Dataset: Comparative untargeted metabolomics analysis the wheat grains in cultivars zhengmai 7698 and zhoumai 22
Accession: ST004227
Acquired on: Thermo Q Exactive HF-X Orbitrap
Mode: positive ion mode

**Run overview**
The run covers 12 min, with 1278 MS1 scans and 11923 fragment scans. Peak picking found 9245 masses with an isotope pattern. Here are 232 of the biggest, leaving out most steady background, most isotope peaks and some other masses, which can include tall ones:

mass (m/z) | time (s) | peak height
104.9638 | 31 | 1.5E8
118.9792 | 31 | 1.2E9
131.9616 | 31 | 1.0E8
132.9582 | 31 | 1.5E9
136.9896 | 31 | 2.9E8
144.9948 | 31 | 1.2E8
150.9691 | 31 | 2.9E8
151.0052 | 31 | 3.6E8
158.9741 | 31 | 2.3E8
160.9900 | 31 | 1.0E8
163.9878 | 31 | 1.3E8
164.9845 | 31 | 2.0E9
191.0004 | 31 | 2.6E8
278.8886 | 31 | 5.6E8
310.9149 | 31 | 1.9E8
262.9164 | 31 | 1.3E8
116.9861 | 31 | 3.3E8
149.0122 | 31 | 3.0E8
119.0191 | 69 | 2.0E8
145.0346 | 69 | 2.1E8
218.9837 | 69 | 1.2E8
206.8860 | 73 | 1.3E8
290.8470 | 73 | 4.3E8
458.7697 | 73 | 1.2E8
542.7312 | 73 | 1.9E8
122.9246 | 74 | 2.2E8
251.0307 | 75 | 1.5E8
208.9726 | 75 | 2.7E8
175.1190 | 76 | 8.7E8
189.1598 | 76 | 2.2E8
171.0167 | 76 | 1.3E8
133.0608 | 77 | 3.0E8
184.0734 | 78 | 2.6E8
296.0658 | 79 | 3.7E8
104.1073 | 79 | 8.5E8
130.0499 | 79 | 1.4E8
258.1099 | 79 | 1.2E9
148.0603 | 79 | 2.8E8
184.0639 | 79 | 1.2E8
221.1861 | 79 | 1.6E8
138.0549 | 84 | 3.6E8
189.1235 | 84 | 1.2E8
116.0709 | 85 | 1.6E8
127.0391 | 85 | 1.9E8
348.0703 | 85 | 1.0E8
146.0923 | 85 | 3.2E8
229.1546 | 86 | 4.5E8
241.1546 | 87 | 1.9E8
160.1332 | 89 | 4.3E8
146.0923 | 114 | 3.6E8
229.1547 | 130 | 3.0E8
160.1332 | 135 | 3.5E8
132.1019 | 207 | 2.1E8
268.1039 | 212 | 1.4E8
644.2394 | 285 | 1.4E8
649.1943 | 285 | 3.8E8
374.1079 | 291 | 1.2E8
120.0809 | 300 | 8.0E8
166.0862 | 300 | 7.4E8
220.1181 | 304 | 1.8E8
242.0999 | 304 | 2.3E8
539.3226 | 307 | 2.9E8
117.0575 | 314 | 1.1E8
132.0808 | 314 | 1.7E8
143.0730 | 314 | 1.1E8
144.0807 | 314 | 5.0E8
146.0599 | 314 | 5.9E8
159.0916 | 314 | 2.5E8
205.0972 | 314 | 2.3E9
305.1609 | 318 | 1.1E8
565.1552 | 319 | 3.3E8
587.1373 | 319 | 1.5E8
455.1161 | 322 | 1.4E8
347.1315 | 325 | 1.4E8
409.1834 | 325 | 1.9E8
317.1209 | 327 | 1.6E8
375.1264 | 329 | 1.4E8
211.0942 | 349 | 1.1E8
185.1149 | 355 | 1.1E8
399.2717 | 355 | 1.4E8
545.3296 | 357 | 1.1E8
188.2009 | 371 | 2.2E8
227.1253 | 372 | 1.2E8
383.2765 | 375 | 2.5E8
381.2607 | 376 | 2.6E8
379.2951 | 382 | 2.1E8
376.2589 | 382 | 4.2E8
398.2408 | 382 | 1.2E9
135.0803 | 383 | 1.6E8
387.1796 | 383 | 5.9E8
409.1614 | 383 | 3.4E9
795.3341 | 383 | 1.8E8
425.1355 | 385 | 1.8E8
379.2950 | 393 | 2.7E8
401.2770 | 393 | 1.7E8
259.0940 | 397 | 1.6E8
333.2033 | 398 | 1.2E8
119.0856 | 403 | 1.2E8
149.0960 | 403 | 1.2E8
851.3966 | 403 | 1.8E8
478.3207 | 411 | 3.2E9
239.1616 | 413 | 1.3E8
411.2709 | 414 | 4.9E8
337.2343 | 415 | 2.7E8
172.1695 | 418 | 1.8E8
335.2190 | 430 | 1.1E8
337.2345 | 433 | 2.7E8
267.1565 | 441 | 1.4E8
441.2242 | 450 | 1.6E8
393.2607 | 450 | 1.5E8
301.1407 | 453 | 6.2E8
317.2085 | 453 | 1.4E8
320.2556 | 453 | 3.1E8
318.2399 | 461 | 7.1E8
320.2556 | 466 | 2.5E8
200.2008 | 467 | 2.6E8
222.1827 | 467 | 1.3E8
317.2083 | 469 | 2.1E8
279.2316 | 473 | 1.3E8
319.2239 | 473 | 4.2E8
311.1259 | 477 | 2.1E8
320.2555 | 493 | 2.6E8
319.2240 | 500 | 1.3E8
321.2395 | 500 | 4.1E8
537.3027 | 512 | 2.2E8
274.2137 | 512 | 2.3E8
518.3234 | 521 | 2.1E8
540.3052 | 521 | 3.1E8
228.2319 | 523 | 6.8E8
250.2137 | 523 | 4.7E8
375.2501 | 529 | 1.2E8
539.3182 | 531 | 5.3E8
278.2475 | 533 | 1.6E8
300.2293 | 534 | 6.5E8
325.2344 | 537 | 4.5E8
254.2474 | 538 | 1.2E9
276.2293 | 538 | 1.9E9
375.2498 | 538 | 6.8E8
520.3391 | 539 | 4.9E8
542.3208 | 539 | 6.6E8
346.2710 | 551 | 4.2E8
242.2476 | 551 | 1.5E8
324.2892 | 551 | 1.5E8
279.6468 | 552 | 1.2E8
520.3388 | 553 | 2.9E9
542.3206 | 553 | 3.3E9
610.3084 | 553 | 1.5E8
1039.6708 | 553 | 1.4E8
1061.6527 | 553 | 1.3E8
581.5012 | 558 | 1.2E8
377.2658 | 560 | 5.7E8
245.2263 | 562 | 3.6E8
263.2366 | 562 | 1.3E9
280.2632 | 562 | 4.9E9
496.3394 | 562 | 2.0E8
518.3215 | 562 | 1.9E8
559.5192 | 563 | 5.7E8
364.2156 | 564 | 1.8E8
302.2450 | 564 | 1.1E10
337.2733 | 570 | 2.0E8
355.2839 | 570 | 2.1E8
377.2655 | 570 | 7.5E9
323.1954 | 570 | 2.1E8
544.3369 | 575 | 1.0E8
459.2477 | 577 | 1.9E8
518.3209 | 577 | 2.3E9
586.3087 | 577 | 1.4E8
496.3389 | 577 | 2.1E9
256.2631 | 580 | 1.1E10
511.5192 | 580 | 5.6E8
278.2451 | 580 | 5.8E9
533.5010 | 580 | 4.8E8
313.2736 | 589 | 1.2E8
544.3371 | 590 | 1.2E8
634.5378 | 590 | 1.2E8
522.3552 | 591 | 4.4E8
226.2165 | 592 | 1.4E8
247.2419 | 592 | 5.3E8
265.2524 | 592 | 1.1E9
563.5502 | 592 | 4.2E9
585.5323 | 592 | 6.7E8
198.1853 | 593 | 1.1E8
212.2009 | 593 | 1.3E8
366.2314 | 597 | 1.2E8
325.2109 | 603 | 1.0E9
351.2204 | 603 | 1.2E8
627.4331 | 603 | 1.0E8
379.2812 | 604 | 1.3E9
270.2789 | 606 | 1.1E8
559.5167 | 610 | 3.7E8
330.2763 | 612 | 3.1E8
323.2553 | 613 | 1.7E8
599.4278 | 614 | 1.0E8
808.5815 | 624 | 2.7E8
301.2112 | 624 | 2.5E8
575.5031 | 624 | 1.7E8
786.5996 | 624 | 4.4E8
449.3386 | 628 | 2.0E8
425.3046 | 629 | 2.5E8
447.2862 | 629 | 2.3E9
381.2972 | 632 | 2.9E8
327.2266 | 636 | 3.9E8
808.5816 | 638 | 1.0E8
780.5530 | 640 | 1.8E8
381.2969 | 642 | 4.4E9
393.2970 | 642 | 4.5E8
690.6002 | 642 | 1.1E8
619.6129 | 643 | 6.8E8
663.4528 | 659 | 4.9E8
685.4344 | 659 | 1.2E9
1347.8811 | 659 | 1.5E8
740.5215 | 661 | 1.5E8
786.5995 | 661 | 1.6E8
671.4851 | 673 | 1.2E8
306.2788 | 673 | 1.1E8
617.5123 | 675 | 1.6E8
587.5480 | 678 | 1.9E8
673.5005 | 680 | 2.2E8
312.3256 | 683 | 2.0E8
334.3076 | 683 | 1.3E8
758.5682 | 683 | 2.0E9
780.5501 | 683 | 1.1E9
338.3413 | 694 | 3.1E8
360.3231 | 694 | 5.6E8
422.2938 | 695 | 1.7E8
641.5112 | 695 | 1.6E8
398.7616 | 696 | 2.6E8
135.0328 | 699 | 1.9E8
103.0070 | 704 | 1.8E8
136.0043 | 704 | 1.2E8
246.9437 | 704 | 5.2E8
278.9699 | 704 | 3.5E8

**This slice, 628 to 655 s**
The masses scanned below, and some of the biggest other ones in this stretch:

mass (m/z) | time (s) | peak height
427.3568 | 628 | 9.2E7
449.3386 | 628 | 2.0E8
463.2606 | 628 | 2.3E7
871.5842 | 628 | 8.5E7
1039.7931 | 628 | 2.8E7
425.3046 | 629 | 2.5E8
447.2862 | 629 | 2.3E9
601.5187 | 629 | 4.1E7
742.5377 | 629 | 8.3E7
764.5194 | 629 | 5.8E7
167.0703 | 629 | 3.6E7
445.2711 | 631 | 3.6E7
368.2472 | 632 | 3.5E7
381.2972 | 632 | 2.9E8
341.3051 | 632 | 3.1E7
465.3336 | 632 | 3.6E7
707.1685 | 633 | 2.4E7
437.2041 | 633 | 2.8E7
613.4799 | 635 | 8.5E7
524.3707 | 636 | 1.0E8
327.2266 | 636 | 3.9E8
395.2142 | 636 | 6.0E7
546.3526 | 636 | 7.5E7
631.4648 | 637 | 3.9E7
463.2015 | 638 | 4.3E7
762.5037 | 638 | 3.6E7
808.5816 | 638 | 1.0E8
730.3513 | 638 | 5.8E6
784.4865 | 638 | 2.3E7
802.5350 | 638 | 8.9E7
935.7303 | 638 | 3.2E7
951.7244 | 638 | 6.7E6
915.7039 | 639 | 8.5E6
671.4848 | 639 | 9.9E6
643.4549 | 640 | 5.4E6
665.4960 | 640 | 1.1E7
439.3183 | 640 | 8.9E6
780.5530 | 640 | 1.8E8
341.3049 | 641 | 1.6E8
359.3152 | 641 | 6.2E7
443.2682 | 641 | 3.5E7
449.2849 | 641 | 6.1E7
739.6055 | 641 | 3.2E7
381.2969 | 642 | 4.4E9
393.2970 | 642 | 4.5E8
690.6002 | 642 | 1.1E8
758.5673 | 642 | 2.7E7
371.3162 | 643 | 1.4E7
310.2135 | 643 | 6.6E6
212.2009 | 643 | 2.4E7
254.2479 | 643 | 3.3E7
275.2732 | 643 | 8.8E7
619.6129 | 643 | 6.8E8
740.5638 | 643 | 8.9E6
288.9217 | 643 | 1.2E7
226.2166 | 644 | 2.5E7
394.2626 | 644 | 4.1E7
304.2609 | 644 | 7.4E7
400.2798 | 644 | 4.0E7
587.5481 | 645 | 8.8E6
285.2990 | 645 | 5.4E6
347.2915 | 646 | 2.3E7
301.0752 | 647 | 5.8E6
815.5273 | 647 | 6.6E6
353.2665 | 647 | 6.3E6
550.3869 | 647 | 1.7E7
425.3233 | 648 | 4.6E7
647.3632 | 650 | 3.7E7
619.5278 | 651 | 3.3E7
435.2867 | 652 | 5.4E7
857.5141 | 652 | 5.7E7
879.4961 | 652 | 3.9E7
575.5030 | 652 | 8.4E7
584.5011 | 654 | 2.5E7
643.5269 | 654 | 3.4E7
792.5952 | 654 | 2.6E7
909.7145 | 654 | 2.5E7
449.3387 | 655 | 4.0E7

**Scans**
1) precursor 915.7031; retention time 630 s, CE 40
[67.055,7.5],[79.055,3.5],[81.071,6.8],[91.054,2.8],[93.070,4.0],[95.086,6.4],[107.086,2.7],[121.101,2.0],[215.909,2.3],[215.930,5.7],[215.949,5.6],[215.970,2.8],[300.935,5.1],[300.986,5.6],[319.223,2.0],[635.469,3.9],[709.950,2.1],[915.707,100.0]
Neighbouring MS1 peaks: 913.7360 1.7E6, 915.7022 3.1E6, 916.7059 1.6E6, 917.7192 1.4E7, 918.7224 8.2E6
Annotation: Ion C57H96NaO7+, likely [M+Na]+ of C57H96O7; structure open. A better scan would help confirm this. Estimated probability 0.76.
Peak formulas, by exact mass: 67.055 = C5H7+; 79.055 = C6H7+; 81.071 = C6H9+; 91.054 = C7H7+; 93.070 = C7H9+; 95.086 = C7H11+; 107.086 = C8H11+; 121.101 = C9H13+; 915.707 = C57H96NaO7+ (precursor)

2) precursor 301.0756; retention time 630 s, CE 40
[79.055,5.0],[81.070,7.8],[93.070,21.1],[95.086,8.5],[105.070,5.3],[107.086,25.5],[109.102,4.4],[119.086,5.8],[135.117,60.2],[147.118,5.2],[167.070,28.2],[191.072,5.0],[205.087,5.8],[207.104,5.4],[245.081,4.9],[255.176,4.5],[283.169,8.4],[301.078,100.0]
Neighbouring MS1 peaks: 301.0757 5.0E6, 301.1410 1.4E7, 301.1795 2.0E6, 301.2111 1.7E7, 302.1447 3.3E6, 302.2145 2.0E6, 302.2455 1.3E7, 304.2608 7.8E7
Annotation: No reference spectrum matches. No formula scored well. By mass alone: 147.118 C11H15+, 135.117 C10H15+, 119.086 C9H11+, 109.102 C8H13+, 107.086 C8H11+, 105.070 C8H9+, 95.086 C7H11+, 93.070 C7H9+, 81.070 C6H9+, 79.055 C6H7+. The spectrum may be mixed.

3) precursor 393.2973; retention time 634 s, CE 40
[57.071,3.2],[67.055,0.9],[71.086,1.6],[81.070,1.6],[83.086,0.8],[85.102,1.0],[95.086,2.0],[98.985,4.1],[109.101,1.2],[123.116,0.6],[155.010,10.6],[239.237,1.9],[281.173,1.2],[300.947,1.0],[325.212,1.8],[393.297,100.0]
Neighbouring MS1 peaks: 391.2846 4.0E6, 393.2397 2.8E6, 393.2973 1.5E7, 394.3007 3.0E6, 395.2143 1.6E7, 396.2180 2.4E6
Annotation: Ion C22H42NaO4+, likely [M+Na]+ of C22H42O4; structure open. Estimated probability 0.95.
Peak formulas, by exact mass: 57.071 = C4H9+; 67.055 = C5H7+; 71.086 = C5H11+; 81.070 = C6H9+; 83.086 = C6H11+; 85.102 = C6H13+; 95.086 = C7H11+; 109.101 = C8H13+; 123.116 = C9H15+; 239.237 = C16H31O+ (C6H11NaO3 lost); 281.173 = C14H26NaO4+ (C8H16 lost); 393.297 = C22H42NaO4+ (precursor)
Chance of each structure for C22H42O4 [M+Na]+: Dioctyl adipate, CCCCCCCCOC(=O)CCCCC(=O)OCCCCCCCC: 0.22; Di(2-ethylhexyl) adipate, CCCCC(CC)COC(=O)CCCCC(=O)OCC(CC)CCCC: 0.06; bis(6-methylheptyl) hexanedioate, CC(C)CCCCCOC(=O)CCCCC(=O)OCCCCCC(C)C: 0.04; something else: 0.68

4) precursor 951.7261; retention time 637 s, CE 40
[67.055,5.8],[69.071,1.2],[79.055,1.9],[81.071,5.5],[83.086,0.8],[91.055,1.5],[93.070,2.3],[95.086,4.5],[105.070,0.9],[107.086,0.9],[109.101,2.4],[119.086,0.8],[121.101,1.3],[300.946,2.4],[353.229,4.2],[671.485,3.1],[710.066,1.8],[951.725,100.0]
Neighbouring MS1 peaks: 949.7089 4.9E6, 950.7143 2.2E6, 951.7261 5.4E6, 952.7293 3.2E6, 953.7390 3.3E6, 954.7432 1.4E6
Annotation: Best ion formula, uncertain: C57H100NaO9+.
Peak formulas, by exact mass: 67.055 = C5H7+; 69.071 = C5H9+; 79.055 = C6H7+; 81.071 = C6H9+; 83.086 = C6H11+; 91.055 = C7H7+; 93.070 = C7H9+; 95.086 = C7H11+; 105.070 = C8H9+; 107.086 = C8H11+; 109.101 = C8H13+; 119.086 = C9H11+; 121.101 = C9H13+; 353.229 = C18H34NaO5+; 671.485 = C39H68NaO7+; 951.725 = C57H100NaO9+ (precursor)

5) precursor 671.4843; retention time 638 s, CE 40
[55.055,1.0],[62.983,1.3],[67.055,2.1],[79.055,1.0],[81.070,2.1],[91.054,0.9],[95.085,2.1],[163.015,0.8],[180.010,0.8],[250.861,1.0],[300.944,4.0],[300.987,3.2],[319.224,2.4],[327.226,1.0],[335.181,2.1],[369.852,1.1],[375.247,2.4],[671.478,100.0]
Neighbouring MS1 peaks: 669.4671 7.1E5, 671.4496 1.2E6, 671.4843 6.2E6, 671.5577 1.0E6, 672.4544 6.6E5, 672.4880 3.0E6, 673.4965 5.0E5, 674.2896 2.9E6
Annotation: Comes out with scan 4, which has this ion among its fragments, so it may be a piece broken off in the ion source. Without that clue: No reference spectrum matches. No formula scored well. By mass alone: 95.085 C7H11+, 91.054 C7H7+, 81.070 C6H9+, 79.055 C6H7+, 67.055 C5H7+, 55.055 C4H7+.

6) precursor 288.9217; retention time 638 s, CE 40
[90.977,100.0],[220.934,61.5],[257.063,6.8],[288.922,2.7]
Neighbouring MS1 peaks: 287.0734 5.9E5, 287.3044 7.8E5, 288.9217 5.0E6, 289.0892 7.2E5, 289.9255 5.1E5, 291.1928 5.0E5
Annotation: Reads as inorganic or metal-containing ion. Estimated probability 0.80.

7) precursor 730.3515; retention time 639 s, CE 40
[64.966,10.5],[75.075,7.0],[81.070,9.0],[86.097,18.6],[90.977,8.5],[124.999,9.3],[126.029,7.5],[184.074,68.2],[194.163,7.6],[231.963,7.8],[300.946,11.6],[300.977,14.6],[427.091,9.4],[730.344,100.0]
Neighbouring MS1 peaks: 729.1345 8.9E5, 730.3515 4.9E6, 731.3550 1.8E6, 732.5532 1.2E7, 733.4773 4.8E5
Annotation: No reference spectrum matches. No formula scored well. By mass alone: 86.097 C5H12N+, 81.070 C6H9+.

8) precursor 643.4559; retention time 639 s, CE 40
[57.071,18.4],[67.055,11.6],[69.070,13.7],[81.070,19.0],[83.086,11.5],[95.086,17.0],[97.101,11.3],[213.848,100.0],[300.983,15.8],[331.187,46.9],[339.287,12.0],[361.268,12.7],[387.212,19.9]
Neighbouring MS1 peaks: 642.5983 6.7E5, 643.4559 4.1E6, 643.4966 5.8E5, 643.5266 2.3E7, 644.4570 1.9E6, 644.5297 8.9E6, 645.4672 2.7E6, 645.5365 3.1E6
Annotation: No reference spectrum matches. No formula scored well. By mass alone: 97.101 C7H13+, 95.086 C7H11+, 83.086 C6H11+, 81.070 C6H9+, 69.070 C5H9+, 67.055 C5H7+, 57.071 C4H9+. The spectrum may be mixed.

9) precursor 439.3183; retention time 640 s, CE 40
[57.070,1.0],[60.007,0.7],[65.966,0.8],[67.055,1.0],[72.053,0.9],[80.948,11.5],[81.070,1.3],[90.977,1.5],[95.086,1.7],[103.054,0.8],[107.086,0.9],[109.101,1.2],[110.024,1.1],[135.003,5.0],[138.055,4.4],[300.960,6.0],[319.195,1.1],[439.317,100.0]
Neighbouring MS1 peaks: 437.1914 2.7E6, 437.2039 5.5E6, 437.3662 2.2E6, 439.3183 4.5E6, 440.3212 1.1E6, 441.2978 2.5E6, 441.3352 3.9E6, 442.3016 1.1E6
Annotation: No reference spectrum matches. No formula scored well. By mass alone: 110.024 C5H4NO2+, 109.101 C8H13+, 107.086 C8H11+, 103.054 C8H7+, 95.086 C7H11+, 81.070 C6H9+, 67.055 C5H7+, 57.070 C4H9+.

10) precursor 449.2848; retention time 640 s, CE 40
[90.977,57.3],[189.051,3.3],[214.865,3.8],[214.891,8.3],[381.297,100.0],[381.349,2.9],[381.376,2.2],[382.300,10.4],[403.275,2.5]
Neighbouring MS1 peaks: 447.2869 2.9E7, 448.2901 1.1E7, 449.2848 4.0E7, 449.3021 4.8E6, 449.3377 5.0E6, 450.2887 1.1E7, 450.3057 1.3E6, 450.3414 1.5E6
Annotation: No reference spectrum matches. Ranked ion formulas (unconfirmed): C23H46O4PS+ 0.08.

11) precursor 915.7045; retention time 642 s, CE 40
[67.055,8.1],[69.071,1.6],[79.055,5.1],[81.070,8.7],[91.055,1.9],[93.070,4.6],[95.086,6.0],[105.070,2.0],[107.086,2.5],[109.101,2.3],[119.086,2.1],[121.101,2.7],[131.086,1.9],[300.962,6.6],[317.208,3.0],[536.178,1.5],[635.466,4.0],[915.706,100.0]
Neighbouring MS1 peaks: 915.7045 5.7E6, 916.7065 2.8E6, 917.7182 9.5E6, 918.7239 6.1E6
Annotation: Ion C57H96NaO7+, likely [M+Na]+ of C57H96O7; structure open. Estimated probability 0.79.
Peak formulas, by exact mass: 67.055 = C5H7+; 69.071 = C5H9+; 79.055 = C6H7+; 81.070 = C6H9+; 91.055 = C7H7+; 93.070 = C7H9+; 95.086 = C7H11+; 105.070 = C8H9+; 107.086 = C8H11+; 109.101 = C8H13+; 119.086 = C9H11+; 121.101 = C9H13+; 131.086 = C10H11+; 915.706 = C57H96NaO7+ (precursor)

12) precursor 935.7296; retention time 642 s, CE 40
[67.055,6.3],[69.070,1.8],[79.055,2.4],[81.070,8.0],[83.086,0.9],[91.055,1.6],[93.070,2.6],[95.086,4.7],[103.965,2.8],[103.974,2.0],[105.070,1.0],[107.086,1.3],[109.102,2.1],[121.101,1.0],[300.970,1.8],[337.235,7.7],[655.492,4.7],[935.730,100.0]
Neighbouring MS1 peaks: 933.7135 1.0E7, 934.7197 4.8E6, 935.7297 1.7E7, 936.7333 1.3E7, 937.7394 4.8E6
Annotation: Best ion formula, uncertain: C57H100NaO8+. Estimated probability 0.63.
Peak formulas, by exact mass: 67.055 = C5H7+; 69.070 = C5H9+; 79.055 = C6H7+; 81.070 = C6H9+; 83.086 = C6H11+; 91.055 = C7H7+; 93.070 = C7H9+; 95.086 = C7H11+; 105.070 = C8H9+; 107.086 = C8H11+; 109.102 = C8H13+; 121.101 = C9H13+; 337.235 = C18H34NaO4+; 655.492 = C39H68NaO6+; 935.730 = C57H100NaO8+ (precursor)

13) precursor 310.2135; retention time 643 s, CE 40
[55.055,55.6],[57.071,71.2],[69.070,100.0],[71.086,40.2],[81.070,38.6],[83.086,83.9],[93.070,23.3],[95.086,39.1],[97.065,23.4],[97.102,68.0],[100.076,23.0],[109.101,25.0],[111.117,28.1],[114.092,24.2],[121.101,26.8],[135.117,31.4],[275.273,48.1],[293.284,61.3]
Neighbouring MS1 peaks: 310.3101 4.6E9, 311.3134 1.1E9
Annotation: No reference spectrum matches. No formula scored well. By mass alone: 135.117 C10H15+, 121.101 C9H13+, 114.092 C6H12NO+, 111.117 C8H15+, 109.101 C8H13+, 100.076 C5H10NO+, 97.102 C7H13+, 97.065 C6H9O+, 95.086 C7H11+, 93.070 C7H9+, 83.086 C6H11+, 81.070 C6H9+, 71.086 C5H11+, 69.070 C5H9+, 57.071 C4H9+, 55.055 C4H7+. The spectrum may be mixed.

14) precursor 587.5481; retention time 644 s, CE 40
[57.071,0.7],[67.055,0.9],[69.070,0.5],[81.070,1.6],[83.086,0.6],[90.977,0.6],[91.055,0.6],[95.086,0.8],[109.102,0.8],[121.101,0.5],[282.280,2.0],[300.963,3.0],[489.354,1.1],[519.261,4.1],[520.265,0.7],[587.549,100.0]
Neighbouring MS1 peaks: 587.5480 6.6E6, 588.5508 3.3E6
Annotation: Best ion formula, uncertain: C36H72N2NaO2+. Another ion of the same compound would help confirm this.

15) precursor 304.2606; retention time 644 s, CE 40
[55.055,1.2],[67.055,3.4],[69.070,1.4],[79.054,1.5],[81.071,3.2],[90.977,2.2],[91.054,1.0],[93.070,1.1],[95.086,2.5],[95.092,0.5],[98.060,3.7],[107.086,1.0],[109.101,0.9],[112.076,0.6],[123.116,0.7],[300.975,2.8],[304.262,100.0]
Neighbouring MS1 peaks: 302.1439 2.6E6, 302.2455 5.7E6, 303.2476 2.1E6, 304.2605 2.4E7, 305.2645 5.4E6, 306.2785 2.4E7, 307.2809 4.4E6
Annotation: Best ion formula, uncertain: C18H35NNaO+. May be an in-source fragment. Estimated probability 0.77.
Peak formulas, by exact mass: 55.055 = C4H7+; 67.055 = C5H7+; 69.070 = C5H9+; 79.054 = C6H7+; 81.071 = C6H9+; 91.054 = C7H7+; 93.070 = C7H9+; 95.086 = C7H11+; 98.060 = C5H8NO+; 107.086 = C8H11+; 109.101 = C8H13+ (C10H22NNaO lost); 112.076 = C6H10NO+ (C12H25Na lost); 304.262 = C18H35NNaO+ (precursor)

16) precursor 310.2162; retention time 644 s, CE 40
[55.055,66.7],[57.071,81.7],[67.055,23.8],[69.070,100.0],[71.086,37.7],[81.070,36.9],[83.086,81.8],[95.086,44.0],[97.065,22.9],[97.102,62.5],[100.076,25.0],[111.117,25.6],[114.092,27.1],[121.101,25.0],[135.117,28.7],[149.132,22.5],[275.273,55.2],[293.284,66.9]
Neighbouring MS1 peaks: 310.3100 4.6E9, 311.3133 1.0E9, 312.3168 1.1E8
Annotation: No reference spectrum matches. No formula scored well. By mass alone: 149.132 C11H17+, 135.117 C10H15+, 121.101 C9H13+, 114.092 C6H12NO+, 111.117 C8H15+, 100.076 C5H10NO+, 97.102 C7H13+, 97.065 C6H9O+, 95.086 C7H11+, 83.086 C6H11+, 81.070 C6H9+, 71.086 C5H11+, 69.070 C5H9+, 67.055 C5H7+, 57.071 C4H9+, 55.055 C4H7+. The spectrum may be mixed.

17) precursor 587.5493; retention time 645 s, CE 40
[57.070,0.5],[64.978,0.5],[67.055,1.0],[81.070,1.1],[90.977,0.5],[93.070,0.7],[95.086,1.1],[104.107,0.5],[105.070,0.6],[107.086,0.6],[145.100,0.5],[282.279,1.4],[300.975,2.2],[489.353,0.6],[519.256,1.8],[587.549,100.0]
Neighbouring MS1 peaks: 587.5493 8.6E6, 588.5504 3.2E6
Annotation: Best ion formula, uncertain: C36H72N2NaO2+. Another ion of the same compound would help confirm this. Estimated probability 0.60.
Peak formulas, by exact mass: 57.070 = C4H9+; 67.055 = C5H7+; 81.070 = C6H9+; 93.070 = C7H9+; 95.086 = C7H11+; 104.107 = C5H14NO+; 105.070 = C8H9+; 107.086 = C8H11+; 282.279 = C18H36NO+; 587.549 = C36H72N2NaO2+ (precursor)

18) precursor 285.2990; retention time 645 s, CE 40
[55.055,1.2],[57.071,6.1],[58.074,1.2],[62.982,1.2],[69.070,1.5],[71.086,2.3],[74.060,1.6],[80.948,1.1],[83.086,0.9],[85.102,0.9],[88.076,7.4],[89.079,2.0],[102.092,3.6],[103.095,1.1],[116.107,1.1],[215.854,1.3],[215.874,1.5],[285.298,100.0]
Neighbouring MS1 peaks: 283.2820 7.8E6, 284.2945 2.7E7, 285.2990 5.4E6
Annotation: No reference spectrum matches. No formula scored well. By mass alone: 85.102 C6H13+, 83.086 C6H11+, 74.060 C3H8NO+, 71.086 C5H11+, 69.070 C5H9+, 57.071 C4H9+, 55.055 C4H7+.

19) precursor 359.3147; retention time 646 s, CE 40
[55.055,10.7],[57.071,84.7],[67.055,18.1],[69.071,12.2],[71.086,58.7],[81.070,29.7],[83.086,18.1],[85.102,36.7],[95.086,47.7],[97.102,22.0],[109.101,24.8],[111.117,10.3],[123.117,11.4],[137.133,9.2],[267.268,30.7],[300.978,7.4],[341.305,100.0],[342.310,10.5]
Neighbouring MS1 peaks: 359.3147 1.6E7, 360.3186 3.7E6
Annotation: [M+H]+ of MG 18:0, C21H42O4; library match, given at the level the spectrum supports.
Peak formulas, by exact mass: 55.055 = C4H7+; 57.071 = C4H9+; 67.055 = C5H7+; 69.071 = C5H9+; 71.086 = C5H11+; 81.070 = C6H9+; 83.086 = C6H11+; 85.102 = C6H13+; 95.086 = C7H11+; 97.102 = C7H13+; 109.101 = C8H13+; 111.117 = C8H15+; 123.117 = C9H15+; 137.133 = C10H17+; 267.268 = C18H35O+ (C3H8O3 lost); 341.305 = C21H41O3+ (H2O lost)

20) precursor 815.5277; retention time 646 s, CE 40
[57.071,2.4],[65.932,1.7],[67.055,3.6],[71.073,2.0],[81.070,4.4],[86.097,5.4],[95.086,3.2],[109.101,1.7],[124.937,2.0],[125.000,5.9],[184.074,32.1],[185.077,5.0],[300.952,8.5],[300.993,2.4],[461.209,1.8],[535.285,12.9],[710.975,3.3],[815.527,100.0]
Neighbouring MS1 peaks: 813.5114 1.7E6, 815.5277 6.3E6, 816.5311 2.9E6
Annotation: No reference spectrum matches. No formula scored well. By mass alone: 109.101 C8H13+, 95.086 C7H11+, 86.097 C5H12N+, 81.070 C6H9+, 67.055 C5H7+, 57.071 C4H9+.

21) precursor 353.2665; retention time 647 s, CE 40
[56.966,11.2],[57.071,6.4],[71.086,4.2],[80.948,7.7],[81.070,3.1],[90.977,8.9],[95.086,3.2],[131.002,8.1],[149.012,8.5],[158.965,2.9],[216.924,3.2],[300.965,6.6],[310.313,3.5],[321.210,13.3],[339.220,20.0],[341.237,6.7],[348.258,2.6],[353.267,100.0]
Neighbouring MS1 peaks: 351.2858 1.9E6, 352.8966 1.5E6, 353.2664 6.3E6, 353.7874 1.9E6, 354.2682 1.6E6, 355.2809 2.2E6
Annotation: Best ion formula, uncertain: C19H38NaO4+.

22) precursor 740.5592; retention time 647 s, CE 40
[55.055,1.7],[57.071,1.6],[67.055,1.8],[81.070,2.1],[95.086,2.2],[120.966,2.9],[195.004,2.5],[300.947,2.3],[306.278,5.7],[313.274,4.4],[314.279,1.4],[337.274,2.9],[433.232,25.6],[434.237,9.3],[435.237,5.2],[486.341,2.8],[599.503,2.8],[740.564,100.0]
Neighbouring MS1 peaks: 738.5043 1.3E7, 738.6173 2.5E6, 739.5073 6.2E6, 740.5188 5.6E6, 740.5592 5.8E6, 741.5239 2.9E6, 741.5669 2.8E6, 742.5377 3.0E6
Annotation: Composition C42H79NO7P+; not identified further. Another ion of the same compound would help confirm this.

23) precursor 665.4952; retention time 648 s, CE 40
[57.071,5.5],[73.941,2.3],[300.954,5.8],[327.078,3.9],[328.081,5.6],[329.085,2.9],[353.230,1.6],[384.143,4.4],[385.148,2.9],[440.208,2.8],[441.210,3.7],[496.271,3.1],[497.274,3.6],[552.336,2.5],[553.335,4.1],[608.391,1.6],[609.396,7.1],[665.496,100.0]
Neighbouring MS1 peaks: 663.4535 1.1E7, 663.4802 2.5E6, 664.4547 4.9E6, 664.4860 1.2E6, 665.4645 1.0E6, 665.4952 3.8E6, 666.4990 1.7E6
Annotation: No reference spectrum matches. No formula scored well. By mass alone: 57.071 C4H9+.

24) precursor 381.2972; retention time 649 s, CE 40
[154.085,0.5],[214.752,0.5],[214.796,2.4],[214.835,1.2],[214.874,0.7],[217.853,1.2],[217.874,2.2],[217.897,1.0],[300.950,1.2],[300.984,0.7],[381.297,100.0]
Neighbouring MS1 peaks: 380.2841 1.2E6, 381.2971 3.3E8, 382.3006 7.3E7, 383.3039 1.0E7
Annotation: Elutes with scan 19, and together they fit one molecule, C21H42O4, as [M+H]+ there and [M+Na]+ here. The ion is then C21H42NaO4+.

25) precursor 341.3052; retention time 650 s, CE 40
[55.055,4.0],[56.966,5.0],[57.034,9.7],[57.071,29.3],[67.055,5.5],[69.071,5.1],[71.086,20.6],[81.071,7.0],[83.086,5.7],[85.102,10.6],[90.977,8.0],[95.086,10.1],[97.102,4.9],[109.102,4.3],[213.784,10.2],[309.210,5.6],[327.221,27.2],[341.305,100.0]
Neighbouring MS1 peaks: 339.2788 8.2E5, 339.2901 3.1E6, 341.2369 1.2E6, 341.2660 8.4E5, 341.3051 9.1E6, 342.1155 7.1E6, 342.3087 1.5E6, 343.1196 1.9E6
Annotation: Elutes with scan 19, and the two masses fit one molecule, C21H42O4, as [M+H]+ there and [M+H-H2O]+ here. Probably MG 18:0, C21H42O4, as [M+H-H2O]+. Estimated probability 0.77.
Peak formulas, by exact mass: 55.055 = C4H7+; 57.034 = C3H5O+; 57.071 = C4H9+; 67.055 = C5H7+; 69.071 = C5H9+; 71.086 = C5H11+; 81.071 = C6H9+; 83.086 = C6H11+; 85.102 = C6H13+; 95.086 = C7H11+; 97.102 = C7H13+; 109.102 = C8H13+; 341.305 = C21H41O3+ (precursor)

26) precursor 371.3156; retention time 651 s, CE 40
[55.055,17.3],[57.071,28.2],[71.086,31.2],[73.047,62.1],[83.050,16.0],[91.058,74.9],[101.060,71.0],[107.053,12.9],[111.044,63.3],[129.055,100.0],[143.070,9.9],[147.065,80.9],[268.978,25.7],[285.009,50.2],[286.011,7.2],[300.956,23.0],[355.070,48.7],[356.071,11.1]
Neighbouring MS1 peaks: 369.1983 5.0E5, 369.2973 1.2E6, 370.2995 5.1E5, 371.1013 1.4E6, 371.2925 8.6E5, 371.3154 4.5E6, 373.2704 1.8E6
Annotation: This mass peaks at the same time as that of scan 3, and the two masses fit one molecule, C22H42O4, as [M+Na]+ there and [M+H]+ here. [M+H]+ of C22H42O4; best candidate, uncertain: Di(2-ethylhexyl) adipate, CCCCC(CC)COC(=O)CCCCC(=O)OCC(CC)CCCC. Estimated probability 0.61. Class: Fatty Acyls.
Peak formulas, by exact mass: 55.055 = C4H7+; 57.071 = C4H9+; 71.086 = C5H11+; 83.050 = C5H7O+; 101.060 = C5H9O2+; 111.044 = C6H7O2+; 129.055 = C6H9O3+; 143.070 = C7H11O3+; 147.065 = C6H11O4+
Chance of each structure for C22H42O4 [M+H]+: Di(2-ethylhexyl) adipate, CCCCC(CC)COC(=O)CCCCC(=O)OCC(CC)CCCC: 0.61; Dioctyl adipate, CCCCCCCCOC(=O)CCCCC(=O)OCCCCCCCC: 0.07; something else: 0.32

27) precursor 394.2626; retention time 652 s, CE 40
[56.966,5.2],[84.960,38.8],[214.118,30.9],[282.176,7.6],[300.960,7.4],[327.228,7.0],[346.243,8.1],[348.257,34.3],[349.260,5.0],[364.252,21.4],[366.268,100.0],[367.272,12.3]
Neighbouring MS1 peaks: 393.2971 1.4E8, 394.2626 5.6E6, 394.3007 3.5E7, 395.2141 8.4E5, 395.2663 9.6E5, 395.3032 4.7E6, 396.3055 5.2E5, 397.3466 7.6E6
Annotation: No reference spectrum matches. No formula scored well. Precursor loses CO to 366.268, CH2O2 to 348.257. The spectrum may be mixed.

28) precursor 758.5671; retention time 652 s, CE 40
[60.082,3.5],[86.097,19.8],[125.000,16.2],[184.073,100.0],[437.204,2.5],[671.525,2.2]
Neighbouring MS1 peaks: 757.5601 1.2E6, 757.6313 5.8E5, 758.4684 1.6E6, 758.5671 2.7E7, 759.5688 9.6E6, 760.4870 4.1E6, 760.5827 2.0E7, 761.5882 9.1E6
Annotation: Level 3: PC 34:2 | C42H80NO8P | [M+H]+. Sum composition; the individual chains are not resolved.
Peak formulas, by exact mass: 86.097 = C5H12N+; 125.000 = C2H6O4P+; 184.073 = C5H15NO4P+

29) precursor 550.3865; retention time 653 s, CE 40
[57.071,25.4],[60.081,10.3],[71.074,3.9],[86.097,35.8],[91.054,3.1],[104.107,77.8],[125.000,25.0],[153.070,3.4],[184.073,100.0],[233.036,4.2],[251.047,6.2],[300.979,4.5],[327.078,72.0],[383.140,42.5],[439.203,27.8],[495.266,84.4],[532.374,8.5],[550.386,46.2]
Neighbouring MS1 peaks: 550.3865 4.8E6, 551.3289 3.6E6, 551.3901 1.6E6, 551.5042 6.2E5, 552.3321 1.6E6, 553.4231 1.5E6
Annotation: Level 3: LPC 20:1 | C28H56NO7P | [M+H]+.
Peak formulas, by exact mass: 57.071 = C4H9+; 60.081 = C3H10N+; 86.097 = C5H12N+; 104.107 = C5H14NO+; 125.000 = C2H6O4P+; 184.073 = C5H15NO4P+; 550.386 = C28H57NO7P+ (precursor)

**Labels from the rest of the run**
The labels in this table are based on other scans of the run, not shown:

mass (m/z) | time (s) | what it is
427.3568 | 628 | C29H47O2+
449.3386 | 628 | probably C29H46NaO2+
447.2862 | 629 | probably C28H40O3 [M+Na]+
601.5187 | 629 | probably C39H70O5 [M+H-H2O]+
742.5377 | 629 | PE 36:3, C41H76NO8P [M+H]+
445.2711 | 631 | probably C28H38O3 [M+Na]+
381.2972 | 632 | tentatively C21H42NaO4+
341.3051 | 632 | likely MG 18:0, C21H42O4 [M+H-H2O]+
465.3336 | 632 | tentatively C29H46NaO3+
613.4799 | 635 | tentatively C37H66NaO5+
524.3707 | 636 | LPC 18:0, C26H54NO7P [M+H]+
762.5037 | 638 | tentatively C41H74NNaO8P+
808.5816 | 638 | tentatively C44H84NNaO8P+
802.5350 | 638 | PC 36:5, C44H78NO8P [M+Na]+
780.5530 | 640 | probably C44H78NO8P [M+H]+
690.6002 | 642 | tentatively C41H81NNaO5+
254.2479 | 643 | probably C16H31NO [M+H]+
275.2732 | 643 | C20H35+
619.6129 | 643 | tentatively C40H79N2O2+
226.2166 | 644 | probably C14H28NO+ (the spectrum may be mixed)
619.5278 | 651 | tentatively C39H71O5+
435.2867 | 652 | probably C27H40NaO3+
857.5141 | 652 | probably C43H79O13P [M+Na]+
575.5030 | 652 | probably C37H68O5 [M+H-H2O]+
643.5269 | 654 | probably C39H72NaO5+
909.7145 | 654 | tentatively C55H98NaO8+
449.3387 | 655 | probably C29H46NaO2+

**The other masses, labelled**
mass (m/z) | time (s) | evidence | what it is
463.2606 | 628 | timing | probably [M+K]+ of the molecule that gives 447.2862 (C28H40O3)
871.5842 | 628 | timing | probably [2M+Na]+ of the molecule that gives 447.2862 (C28H40O3)
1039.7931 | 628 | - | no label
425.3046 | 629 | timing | probably [M+H]+ of the molecule that gives 447.2862 (C28H40O3)
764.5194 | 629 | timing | probably [M+Na]+ of the molecule that gives 742.5377 (PE 36:3)
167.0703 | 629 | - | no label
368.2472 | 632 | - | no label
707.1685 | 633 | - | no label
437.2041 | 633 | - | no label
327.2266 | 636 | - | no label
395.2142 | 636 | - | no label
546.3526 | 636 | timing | probably [M+Na]+ of the molecule that gives 524.3707 (LPC 18:0)
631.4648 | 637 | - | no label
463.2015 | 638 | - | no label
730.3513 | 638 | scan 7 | no label
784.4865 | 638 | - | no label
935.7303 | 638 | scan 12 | tentatively C57H100NaO8+
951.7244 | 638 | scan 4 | tentatively C57H100NaO9+
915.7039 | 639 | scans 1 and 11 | probably C57H96O7 [M+Na]+
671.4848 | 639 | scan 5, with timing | probably an in-source fragment of the molecule that gives 951.7244 (tentatively C57H100NaO9+)
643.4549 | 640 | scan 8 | no label
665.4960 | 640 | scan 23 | no label
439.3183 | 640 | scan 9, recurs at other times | no label (perhaps background, or a peak's tail)
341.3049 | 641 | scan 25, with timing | probably [M+H-H2O]+ of the molecule that gives 359.3152 (putatively MG 18:0)
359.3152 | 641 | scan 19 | putatively MG 18:0, C21H42O4 [M+H]+
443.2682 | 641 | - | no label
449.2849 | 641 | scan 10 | no label
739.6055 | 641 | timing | probably [2M+Na]+ of the molecule that gives 359.3152 (putatively MG 18:0)
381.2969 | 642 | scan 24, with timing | probably [M+Na]+ of the molecule that gives 359.3152 (putatively MG 18:0)
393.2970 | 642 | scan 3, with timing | probably [M+Na]+ of the molecule that gives 371.3162 (tentatively Di(2-ethylhexyl) adipate), usually a lab contaminant
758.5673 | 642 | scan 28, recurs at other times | PC 34:2, C42H80NO8P [M+H]+ (perhaps background, or a peak's tail)
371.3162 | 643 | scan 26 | tentatively Di(2-ethylhexyl) adipate, C22H42O4 [M+H]+, usually a lab contaminant
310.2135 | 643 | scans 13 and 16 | no label
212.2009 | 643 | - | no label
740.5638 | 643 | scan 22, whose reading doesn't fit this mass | no label
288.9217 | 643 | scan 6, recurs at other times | probably an inorganic or metal-containing ion (perhaps background, or a peak's tail)
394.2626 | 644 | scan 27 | no label
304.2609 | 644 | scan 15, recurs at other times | tentatively C18H35NNaO+ (perhaps background, or a peak's tail)
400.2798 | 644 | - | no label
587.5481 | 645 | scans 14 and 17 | tentatively C36H72N2NaO2+
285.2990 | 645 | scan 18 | no label
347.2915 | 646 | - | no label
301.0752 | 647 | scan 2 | no label
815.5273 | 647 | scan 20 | no label
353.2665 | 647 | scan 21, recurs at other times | tentatively C19H38NaO4+ (perhaps background, or a peak's tail)
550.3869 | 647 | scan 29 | LPC 20:1, C28H56NO7P [M+H]+
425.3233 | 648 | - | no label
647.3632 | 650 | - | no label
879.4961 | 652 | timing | probably [M+2Na-H]+ of the molecule that gives 857.5141 (C43H79O13P)
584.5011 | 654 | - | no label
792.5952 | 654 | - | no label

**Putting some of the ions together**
- At 629 s, 2 masses probably come from one molecule, PE 36:3 (C41H76NO8P): 742.5377 [M+H]+ and 764.5194 [M+Na]+.
- At 629 s, 4 masses probably come from one molecule, C28H40O3: 447.2862 [M+Na]+, 425.3046 [M+H]+, 463.2606 [M+K]+ and 871.5842 [2M+Na]+.
- At 636 s, 2 masses probably come from one molecule, LPC 18:0 (C26H54NO7P): 524.3707 [M+H]+ and 546.3526 [M+Na]+.
- At 641 s, 4 masses probably come from one molecule, putatively MG 18:0 (C21H42O4): 359.3152 [M+H]+, 381.2969 [M+Na]+, 341.3049 [M+H-H2O]+ and 739.6055 [2M+Na]+.
- At 643 s, 2 masses probably come from one molecule, tentatively Di(2-ethylhexyl) adipate (C22H42O4), usually a lab contaminant: 371.3162 [M+H]+ and 393.2970 [M+Na]+.
- At 652 s, 2 masses probably come from one molecule, C43H79O13P: 857.5141 [M+Na]+ and 879.4961 [M+2Na-H]+.